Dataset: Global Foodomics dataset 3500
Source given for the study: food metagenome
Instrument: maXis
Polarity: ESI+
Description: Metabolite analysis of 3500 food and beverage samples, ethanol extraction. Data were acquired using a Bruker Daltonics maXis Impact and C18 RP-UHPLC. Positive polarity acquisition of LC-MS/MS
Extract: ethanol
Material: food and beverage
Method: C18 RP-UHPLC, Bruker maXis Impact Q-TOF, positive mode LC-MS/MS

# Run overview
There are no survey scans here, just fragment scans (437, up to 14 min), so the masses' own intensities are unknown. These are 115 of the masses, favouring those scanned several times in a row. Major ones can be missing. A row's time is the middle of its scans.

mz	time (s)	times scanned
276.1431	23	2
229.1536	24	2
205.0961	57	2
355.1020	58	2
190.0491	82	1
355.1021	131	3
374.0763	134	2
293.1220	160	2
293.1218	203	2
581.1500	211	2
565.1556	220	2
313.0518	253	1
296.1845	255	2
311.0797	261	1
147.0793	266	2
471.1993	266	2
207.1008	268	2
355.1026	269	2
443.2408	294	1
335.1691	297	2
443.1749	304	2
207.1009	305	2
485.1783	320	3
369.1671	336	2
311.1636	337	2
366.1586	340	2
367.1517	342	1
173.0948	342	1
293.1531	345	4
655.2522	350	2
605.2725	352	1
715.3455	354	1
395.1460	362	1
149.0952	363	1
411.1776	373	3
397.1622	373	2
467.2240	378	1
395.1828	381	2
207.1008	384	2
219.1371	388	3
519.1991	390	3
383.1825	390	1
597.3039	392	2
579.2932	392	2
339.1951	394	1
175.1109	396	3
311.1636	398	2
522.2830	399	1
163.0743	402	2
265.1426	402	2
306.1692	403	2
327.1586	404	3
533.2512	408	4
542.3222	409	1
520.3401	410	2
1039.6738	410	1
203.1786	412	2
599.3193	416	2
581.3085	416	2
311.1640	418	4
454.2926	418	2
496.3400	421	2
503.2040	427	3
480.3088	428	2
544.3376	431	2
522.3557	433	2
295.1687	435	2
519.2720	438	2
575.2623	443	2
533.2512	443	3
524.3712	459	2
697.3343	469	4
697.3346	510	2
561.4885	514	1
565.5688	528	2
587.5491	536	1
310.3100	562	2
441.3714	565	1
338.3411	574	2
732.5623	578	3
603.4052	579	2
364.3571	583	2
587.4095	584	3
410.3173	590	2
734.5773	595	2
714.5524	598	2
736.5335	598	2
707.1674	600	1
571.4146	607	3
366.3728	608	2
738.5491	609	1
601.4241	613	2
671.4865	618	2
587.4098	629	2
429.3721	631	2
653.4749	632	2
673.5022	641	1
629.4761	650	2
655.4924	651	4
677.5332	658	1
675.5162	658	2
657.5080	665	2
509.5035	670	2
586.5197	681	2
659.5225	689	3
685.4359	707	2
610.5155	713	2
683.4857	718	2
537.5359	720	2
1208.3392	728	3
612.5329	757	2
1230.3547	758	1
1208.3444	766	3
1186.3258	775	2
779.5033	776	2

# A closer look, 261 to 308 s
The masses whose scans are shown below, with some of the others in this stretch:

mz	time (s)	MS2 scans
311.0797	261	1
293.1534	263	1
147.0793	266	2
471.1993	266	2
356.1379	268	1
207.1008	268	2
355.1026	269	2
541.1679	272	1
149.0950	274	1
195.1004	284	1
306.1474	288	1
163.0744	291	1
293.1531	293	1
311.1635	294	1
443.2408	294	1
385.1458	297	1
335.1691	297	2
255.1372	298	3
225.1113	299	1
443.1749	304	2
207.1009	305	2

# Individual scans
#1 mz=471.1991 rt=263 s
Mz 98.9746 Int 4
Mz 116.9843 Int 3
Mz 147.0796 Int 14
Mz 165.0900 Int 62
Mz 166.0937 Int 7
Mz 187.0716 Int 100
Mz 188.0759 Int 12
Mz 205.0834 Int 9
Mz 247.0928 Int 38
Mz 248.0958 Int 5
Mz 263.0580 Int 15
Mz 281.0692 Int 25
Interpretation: Ion formula C24H32NaO8+; adduct and structure open. This scan alone may not settle the call. Estimated probability 0.93.

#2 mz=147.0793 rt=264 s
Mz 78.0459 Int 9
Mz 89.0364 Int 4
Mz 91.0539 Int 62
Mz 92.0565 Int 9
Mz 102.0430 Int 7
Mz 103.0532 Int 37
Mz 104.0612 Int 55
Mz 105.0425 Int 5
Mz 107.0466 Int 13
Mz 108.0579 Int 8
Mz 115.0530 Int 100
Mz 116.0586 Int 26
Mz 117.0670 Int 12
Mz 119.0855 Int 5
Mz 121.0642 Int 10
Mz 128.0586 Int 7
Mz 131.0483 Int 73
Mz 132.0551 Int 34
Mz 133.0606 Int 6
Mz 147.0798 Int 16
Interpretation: Assigned product ions: 131.0483 C9H7O+, 115.0530 C9H7+, 91.0539 C7H7+. Ion formula C10H11O+; adduct and structure open. Estimated probability 1.00.

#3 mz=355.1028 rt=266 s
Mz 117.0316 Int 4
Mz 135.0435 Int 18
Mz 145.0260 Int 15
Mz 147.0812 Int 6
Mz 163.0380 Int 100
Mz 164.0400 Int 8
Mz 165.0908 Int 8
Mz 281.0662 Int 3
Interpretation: Marker ions: 163.0380 caffeoyl acylium. Chlorogenic Acid, C16H18O9, [M+H]+, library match (level 2). SMILES C1(O)C(O)CC(O)(C(=O)O)CC1OC(=O)C=Cc1ccc(O)c(O)c1 Alternative with the same formula: Cryptochlorogenic acid (O=C(C=Cc1ccc(O)c(O)c1)OC1C(O)CC(O)(C(=O)O)CC1O).

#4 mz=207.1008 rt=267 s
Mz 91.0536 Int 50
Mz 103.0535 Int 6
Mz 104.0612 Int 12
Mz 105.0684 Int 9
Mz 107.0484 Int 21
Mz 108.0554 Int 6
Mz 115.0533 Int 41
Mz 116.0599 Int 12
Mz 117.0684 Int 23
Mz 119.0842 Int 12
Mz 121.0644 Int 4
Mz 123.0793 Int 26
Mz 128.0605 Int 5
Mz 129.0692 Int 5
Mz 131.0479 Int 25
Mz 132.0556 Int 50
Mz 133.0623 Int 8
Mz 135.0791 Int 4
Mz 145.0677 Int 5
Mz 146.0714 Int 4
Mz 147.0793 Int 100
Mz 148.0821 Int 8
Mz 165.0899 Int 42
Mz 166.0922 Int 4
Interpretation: Fragment formulas: 165.0899 C10H13O2+, 147.0793 C10H11O+, 91.0536 C7H7+. Level 3: related to the [M+H-H2O]+ ion of erythro anethole glycol, COc1ccc(C(O)C(C)O)cc1, with +C2H2O (+42.0106 Da). That gives C12H15O3+. Most simply an acetyl group added, position undetermined. The link is tentative.

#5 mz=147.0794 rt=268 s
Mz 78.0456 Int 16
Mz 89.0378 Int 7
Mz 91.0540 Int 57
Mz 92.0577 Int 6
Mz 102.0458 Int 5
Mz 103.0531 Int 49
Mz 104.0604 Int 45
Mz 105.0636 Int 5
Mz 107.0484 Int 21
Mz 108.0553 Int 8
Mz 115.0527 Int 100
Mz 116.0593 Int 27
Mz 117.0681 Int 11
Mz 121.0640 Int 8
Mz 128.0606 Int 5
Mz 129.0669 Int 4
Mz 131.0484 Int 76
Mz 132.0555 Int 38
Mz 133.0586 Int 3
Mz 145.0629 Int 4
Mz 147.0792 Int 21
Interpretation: Assigned product ions: 131.0484 C9H7O+, 115.0527 C9H7+, 103.0531 C8H7+, 91.0540 C7H7+. Ion formula C10H11O+; adduct and structure open. Estimated probability 0.92.

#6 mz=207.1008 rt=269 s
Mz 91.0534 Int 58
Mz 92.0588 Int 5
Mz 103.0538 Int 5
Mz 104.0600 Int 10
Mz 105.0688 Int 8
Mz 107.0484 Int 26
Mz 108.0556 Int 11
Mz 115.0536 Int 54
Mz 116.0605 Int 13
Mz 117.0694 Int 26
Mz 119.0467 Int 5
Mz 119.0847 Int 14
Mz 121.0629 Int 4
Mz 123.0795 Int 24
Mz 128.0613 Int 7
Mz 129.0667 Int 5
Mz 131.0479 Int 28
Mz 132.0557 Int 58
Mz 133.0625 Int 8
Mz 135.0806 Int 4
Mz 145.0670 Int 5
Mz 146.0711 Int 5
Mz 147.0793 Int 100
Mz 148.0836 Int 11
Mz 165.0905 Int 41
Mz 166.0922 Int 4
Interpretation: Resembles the [M+H-H2O]+ spectrum of erythro anethole glycol (COc1ccc(C(O)C(C)O)cc1, m/z 165.0910); the precursor differs by +C2H2O. That gives C12H15O3+. Likely change: an acetyl group added. Treat the relationship as a lead only.

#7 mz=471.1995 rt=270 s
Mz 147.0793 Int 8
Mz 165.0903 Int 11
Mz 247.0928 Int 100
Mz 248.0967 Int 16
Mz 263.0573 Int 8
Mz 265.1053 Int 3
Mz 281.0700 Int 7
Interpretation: Assigned product ions: 165.0903 C10H13O2+, 147.0793 C10H11O+. Ion formula C24H32NaO8+; adduct and structure open. Estimated probability 0.97.

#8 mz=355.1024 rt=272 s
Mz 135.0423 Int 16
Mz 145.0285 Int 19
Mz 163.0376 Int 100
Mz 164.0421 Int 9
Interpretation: Diagnostic: 163.0376 caffeoyl acylium. Level 2: Chlorogenic Acid | C16H18O9 | [M+H]+ | O=C(C=Cc1ccc(O)c(O)c1)OC1CC(O)(C(=O)O)CC(O)C1O Could also be Cryptochlorogenic acid (O=C(C=Cc1ccc(O)c(O)c1)OC1C(O)CC(O)(C(=O)O)CC1O).

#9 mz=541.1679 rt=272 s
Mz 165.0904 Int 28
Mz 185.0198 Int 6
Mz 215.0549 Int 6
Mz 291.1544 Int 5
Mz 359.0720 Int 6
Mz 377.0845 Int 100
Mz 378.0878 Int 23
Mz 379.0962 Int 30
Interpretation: Candidate ion formulas, none certain: C26H30NaO11+, score 0.26. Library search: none.

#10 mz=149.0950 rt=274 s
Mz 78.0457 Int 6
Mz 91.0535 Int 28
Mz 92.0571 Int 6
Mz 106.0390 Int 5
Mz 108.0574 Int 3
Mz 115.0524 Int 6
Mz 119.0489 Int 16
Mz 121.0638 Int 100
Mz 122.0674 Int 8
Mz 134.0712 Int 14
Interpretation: Fragment formulas: 121.0638 C8H9O+, 119.0489 C8H7O+, 115.0524 C9H7+, 91.0535 C7H7+. Ion formula C10H13O+; adduct and structure open. Estimated probability 0.96.
Possible structures for C10H12O [M+H]+ (probability):
- Anethole, CC=Cc1ccc(OC)cc1, p=0.21
- other, p=0.79

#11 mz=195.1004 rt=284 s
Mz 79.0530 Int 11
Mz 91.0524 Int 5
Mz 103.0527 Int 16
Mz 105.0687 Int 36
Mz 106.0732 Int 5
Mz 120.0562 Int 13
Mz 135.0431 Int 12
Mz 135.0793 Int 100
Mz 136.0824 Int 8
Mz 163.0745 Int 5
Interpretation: Assigned product ions: 135.0793 C9H11O+, 105.0687 C8H9+. Ion formula C11H15O3+; adduct and structure open. Estimated probability 0.95.
Possible structures for C11H14O3 [M+H]+ (probability):
- O-Methyltyrosol acetate, COc1ccc(CCOC(C)=O)cc1, p=0.06
- 2-methoxy-1-(4-methoxyphenyl)propan-1-one, COc1ccc(C(=O)C(C)OC)cc1, p=0.06
- other, p=0.88

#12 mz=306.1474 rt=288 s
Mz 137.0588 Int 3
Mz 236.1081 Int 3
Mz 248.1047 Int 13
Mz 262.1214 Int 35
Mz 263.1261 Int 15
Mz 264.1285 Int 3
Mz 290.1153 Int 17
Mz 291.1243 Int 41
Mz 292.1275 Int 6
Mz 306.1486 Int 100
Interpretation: Candidate ion formulas, none certain: C20H20NO2+, score 0.77. Under C20H20NO2+: fragments: 290.1153 C19H16NO2+, 262.1214 C18H16NO+, 248.1047 C17H14NO+. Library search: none.

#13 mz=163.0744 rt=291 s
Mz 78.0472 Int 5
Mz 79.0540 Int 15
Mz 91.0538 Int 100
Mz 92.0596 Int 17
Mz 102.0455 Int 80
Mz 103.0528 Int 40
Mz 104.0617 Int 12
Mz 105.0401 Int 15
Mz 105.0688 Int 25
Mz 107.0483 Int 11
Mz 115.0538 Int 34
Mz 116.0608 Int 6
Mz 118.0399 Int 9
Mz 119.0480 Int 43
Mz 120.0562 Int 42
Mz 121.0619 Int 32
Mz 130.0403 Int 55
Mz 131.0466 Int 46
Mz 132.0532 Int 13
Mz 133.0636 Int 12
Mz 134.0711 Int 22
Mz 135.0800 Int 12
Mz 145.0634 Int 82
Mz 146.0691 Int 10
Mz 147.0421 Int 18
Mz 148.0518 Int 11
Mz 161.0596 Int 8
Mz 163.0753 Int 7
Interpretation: Neutral losses: H2O (water) to 145.0634, CH4O (methanol) to 131.0466. Characteristic ions: 91.0538 benzyl/tropylium. Level 2: 4-Methoxycinnamaldehyde | C10H10O2 | [M+H]+ | COc1ccc(C=CC=O)cc1

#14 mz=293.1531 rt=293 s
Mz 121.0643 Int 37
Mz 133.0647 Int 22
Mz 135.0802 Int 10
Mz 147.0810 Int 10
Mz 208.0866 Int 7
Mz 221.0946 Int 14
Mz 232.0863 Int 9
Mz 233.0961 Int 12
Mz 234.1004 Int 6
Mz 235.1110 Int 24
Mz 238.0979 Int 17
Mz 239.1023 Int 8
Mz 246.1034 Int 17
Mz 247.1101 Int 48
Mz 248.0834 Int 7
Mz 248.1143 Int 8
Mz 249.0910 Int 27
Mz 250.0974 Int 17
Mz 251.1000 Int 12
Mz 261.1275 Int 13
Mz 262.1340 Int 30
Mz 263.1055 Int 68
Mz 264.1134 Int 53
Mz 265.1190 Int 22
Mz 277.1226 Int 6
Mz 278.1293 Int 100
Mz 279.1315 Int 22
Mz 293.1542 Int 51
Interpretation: Neutral losses: CH4O to 261.1275, C2H6O to 247.1101. Fragments: 263.1055 C18H15O2+, 247.1101 C18H15O+, 121.0643 C8H9O+. Best ion formula, uncertain: C20H21O2+. Estimated probability 0.79.

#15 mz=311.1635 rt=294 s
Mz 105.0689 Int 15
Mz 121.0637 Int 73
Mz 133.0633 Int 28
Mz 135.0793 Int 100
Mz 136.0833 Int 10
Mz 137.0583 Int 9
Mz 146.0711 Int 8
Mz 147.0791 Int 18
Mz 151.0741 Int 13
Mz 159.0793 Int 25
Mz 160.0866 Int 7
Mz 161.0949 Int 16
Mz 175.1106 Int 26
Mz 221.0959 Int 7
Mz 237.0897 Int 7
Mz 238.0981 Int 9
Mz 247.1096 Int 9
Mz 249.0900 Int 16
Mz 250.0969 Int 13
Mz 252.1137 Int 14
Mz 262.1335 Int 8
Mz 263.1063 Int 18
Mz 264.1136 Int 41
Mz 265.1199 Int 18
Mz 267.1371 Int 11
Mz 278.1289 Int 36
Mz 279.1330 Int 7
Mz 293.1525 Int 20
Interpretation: Fragments: 175.1106 C12H15O+, 135.0793 C9H11O+, 133.0633 C9H9O+, 121.0637 C8H9O+. Ion formula C20H23O3+; adduct and structure open. Estimated probability 0.99.

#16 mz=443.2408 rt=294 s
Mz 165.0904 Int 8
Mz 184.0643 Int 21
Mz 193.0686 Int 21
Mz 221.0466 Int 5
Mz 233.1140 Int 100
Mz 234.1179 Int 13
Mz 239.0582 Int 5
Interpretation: Fragments: 193.0686 C7H13O6+, 165.0904 C10H13O2+. Ion formula C24H36NaO6+; adduct and structure open. Estimated probability 0.99.

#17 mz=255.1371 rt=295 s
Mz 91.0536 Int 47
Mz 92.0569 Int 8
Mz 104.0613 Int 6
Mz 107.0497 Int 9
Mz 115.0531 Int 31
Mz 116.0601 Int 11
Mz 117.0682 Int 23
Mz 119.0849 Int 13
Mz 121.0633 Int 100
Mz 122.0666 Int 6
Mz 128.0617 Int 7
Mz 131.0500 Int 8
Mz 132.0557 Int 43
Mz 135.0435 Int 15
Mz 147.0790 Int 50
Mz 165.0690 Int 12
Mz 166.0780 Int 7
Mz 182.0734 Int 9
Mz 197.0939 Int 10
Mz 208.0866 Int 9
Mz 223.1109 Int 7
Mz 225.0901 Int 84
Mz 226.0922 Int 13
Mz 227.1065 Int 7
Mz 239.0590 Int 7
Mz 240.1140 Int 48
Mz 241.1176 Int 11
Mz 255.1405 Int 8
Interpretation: Fragment formulas: 225.0901 C15H13O2+, 147.0790 C10H11O+, 121.0633 C8H9O+, 117.0682 C9H9+, 115.0531 C9H7+, 91.0536 C7H7+. Ion formula C17H19O2+; adduct and structure open. Estimated probability 1.00.

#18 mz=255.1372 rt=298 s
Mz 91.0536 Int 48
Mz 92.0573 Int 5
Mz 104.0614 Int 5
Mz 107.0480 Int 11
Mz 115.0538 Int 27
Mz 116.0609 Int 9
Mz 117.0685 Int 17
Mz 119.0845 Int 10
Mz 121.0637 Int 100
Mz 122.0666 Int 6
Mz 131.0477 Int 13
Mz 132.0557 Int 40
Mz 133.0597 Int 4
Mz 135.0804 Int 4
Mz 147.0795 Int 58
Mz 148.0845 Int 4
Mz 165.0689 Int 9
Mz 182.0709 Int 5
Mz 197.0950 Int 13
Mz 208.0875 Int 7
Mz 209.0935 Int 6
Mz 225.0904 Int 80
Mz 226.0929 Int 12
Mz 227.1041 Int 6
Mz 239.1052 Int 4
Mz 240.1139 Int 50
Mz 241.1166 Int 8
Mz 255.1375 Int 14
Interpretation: Assigned ions: 225.0904 C15H13O2+, 121.0637 C8H9O+. Ion formula C17H19O2+; adduct and structure open. Estimated probability 1.00.

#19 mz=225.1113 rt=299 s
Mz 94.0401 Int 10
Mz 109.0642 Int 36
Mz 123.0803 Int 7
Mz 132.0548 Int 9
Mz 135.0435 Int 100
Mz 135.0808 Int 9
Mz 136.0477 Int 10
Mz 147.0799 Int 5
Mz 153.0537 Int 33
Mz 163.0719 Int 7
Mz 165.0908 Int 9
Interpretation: Fragment formulas: 153.0537 C8H9O3+, 135.0435 C8H7O2+, 109.0642 C7H9O+. C12H17O4+; most likely C12H16O4 as [M+H]+. No structure assigned. Estimated probability 0.81.
Possible structures for C12H16O4 [M+H]+ (probability):
- 4-(1-methoxypropan-2-yloxy)-2-methylbenzoic acid, COCC(C)Oc1ccc(C(=O)O)c(C)c1, p=0.11
- 4-hydroxybutyl 4-methoxybenzoate, COc1ccc(C(=O)OCCCCO)cc1 (in silico), p=0.04
- other, p=0.85

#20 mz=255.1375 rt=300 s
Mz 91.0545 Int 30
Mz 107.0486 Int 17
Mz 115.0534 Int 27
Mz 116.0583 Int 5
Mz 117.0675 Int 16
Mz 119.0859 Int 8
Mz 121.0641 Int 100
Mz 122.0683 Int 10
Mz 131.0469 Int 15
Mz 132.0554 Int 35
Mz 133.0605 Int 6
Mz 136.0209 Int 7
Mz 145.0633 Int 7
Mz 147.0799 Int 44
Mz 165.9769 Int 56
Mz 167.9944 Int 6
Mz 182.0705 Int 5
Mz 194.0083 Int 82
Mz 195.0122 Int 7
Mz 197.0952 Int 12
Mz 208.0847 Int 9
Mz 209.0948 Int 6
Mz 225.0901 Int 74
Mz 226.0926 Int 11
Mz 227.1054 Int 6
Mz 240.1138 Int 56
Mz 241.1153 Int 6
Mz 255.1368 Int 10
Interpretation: Assigned product ions: 225.0901 C15H13O2+, 147.0799 C10H11O+, 121.0641 C8H9O+, 91.0545 C7H7+. Ion formula C17H19O2+; adduct and structure open. Estimated probability 1.00.

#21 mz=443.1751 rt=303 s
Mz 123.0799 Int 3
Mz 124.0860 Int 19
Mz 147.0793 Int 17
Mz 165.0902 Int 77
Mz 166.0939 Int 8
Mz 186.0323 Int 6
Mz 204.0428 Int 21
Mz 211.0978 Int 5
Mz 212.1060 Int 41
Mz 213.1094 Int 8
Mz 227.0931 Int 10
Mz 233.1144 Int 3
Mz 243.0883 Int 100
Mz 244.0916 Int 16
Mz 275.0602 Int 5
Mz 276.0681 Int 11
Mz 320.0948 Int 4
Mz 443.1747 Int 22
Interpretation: Candidate ion formulas, none certain: C22H27N4O4S+, score 0.23. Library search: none.

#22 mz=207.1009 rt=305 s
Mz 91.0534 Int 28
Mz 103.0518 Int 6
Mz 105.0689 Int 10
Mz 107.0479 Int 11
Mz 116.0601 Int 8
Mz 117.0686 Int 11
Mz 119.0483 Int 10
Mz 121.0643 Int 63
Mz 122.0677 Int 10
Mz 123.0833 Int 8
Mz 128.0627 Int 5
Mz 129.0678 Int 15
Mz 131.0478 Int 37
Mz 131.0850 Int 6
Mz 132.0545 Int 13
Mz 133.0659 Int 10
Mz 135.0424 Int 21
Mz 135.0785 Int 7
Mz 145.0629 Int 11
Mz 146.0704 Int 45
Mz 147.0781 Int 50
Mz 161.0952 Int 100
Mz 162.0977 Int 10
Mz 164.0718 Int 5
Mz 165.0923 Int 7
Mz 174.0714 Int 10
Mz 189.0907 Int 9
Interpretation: C12H15O3+; most likely C12H14O3 as [M+H]+. No structure assigned. Estimated probability 0.82.
Possible structures for C12H14O3 [M+H]+ (probability):
- 4-(4-methoxyphenyl)-4-methyloxolan-2-one, COc1ccc(C2(C)COC(=O)C2)cc1, p=0.09
- COc1ccc(C2CC(=O)OC2C)cc1 (in silico), p=0.05
- 4-(4-methoxyphenyl)pent-3-enoic acid, COc1ccc(C(C)=CCC(=O)O)cc1, p=0.04
- 4-(3-methoxyphenyl)-4-methyloxolan-2-one, COc1cccc(C2(C)COC(=O)C2)c1, p=0.04
- 5-(4-methoxyphenyl)-4-methyloxolan-2-one, COc1ccc(C2OC(=O)CC2C)cc1, p=0.03
- other, p=0.75

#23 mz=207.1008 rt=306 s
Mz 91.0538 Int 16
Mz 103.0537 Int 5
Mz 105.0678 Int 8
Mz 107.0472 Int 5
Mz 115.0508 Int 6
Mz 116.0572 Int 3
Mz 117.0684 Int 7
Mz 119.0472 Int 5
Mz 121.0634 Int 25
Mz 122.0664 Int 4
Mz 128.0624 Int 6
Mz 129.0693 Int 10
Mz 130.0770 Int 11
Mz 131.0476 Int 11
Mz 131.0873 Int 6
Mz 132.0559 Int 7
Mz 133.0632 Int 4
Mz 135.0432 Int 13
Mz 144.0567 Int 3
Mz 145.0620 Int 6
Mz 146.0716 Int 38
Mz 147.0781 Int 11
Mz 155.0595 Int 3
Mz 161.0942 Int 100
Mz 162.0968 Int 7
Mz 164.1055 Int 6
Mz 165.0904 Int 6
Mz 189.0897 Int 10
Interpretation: Assigned product ions: 161.0942 C11H13O+, 121.0634 C8H9O+. C12H15O3+; most likely C12H14O3 as [M+H]+. No structure assigned. Estimated probability 0.82.
Possible structures for C12H14O3 [M+H]+ (probability):
- 5-(4-methoxyphenyl)-4-methyloxolan-2-one, COc1ccc(C2OC(=O)CC2C)cc1, p=0.20
- 4-(4-methoxyphenyl)-4-methyloxolan-2-one, COc1ccc(C2(C)COC(=O)C2)cc1, p=0.06
- 5-(3-methoxyphenyl)-4-methyloxolan-2-one, COc1cccc(C2OC(=O)CC2C)c1, p=0.03
- 4-(3-methoxyphenyl)-4-methyloxolan-2-one, COc1cccc(C2(C)COC(=O)C2)c1, p=0.03
- COc1ccc(C2CC(=O)OC2C)cc1 (in silico), p=0.03
- other, p=0.65

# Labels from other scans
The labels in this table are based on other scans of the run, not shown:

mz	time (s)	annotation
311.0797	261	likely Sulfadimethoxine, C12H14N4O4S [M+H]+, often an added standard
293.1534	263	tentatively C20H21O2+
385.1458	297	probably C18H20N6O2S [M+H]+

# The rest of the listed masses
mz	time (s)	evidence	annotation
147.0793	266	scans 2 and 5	C10H11O+
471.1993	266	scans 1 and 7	probably C24H32NaO8+
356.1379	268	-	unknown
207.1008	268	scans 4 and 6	C12H15O3+
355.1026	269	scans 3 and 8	putatively Chlorogenic Acid or an isomer, C16H18O9 [M+H]+
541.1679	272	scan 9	unknown
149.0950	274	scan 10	C10H13O+
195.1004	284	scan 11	C11H15O3+
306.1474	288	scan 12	unknown
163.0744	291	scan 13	putatively 4-Methoxycinnamaldehyde, C10H10O2 [M+H]+
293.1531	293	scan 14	tentatively C20H21O2+
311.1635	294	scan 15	C20H23O3+
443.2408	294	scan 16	C24H36NaO6+
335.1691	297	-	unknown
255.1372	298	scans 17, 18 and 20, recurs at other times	C17H19O2+ (perhaps background, or a peak's tail)
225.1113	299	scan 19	probably C12H16O4 [M+H]+
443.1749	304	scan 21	unknown
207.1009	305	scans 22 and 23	probably C12H14O3 [M+H]+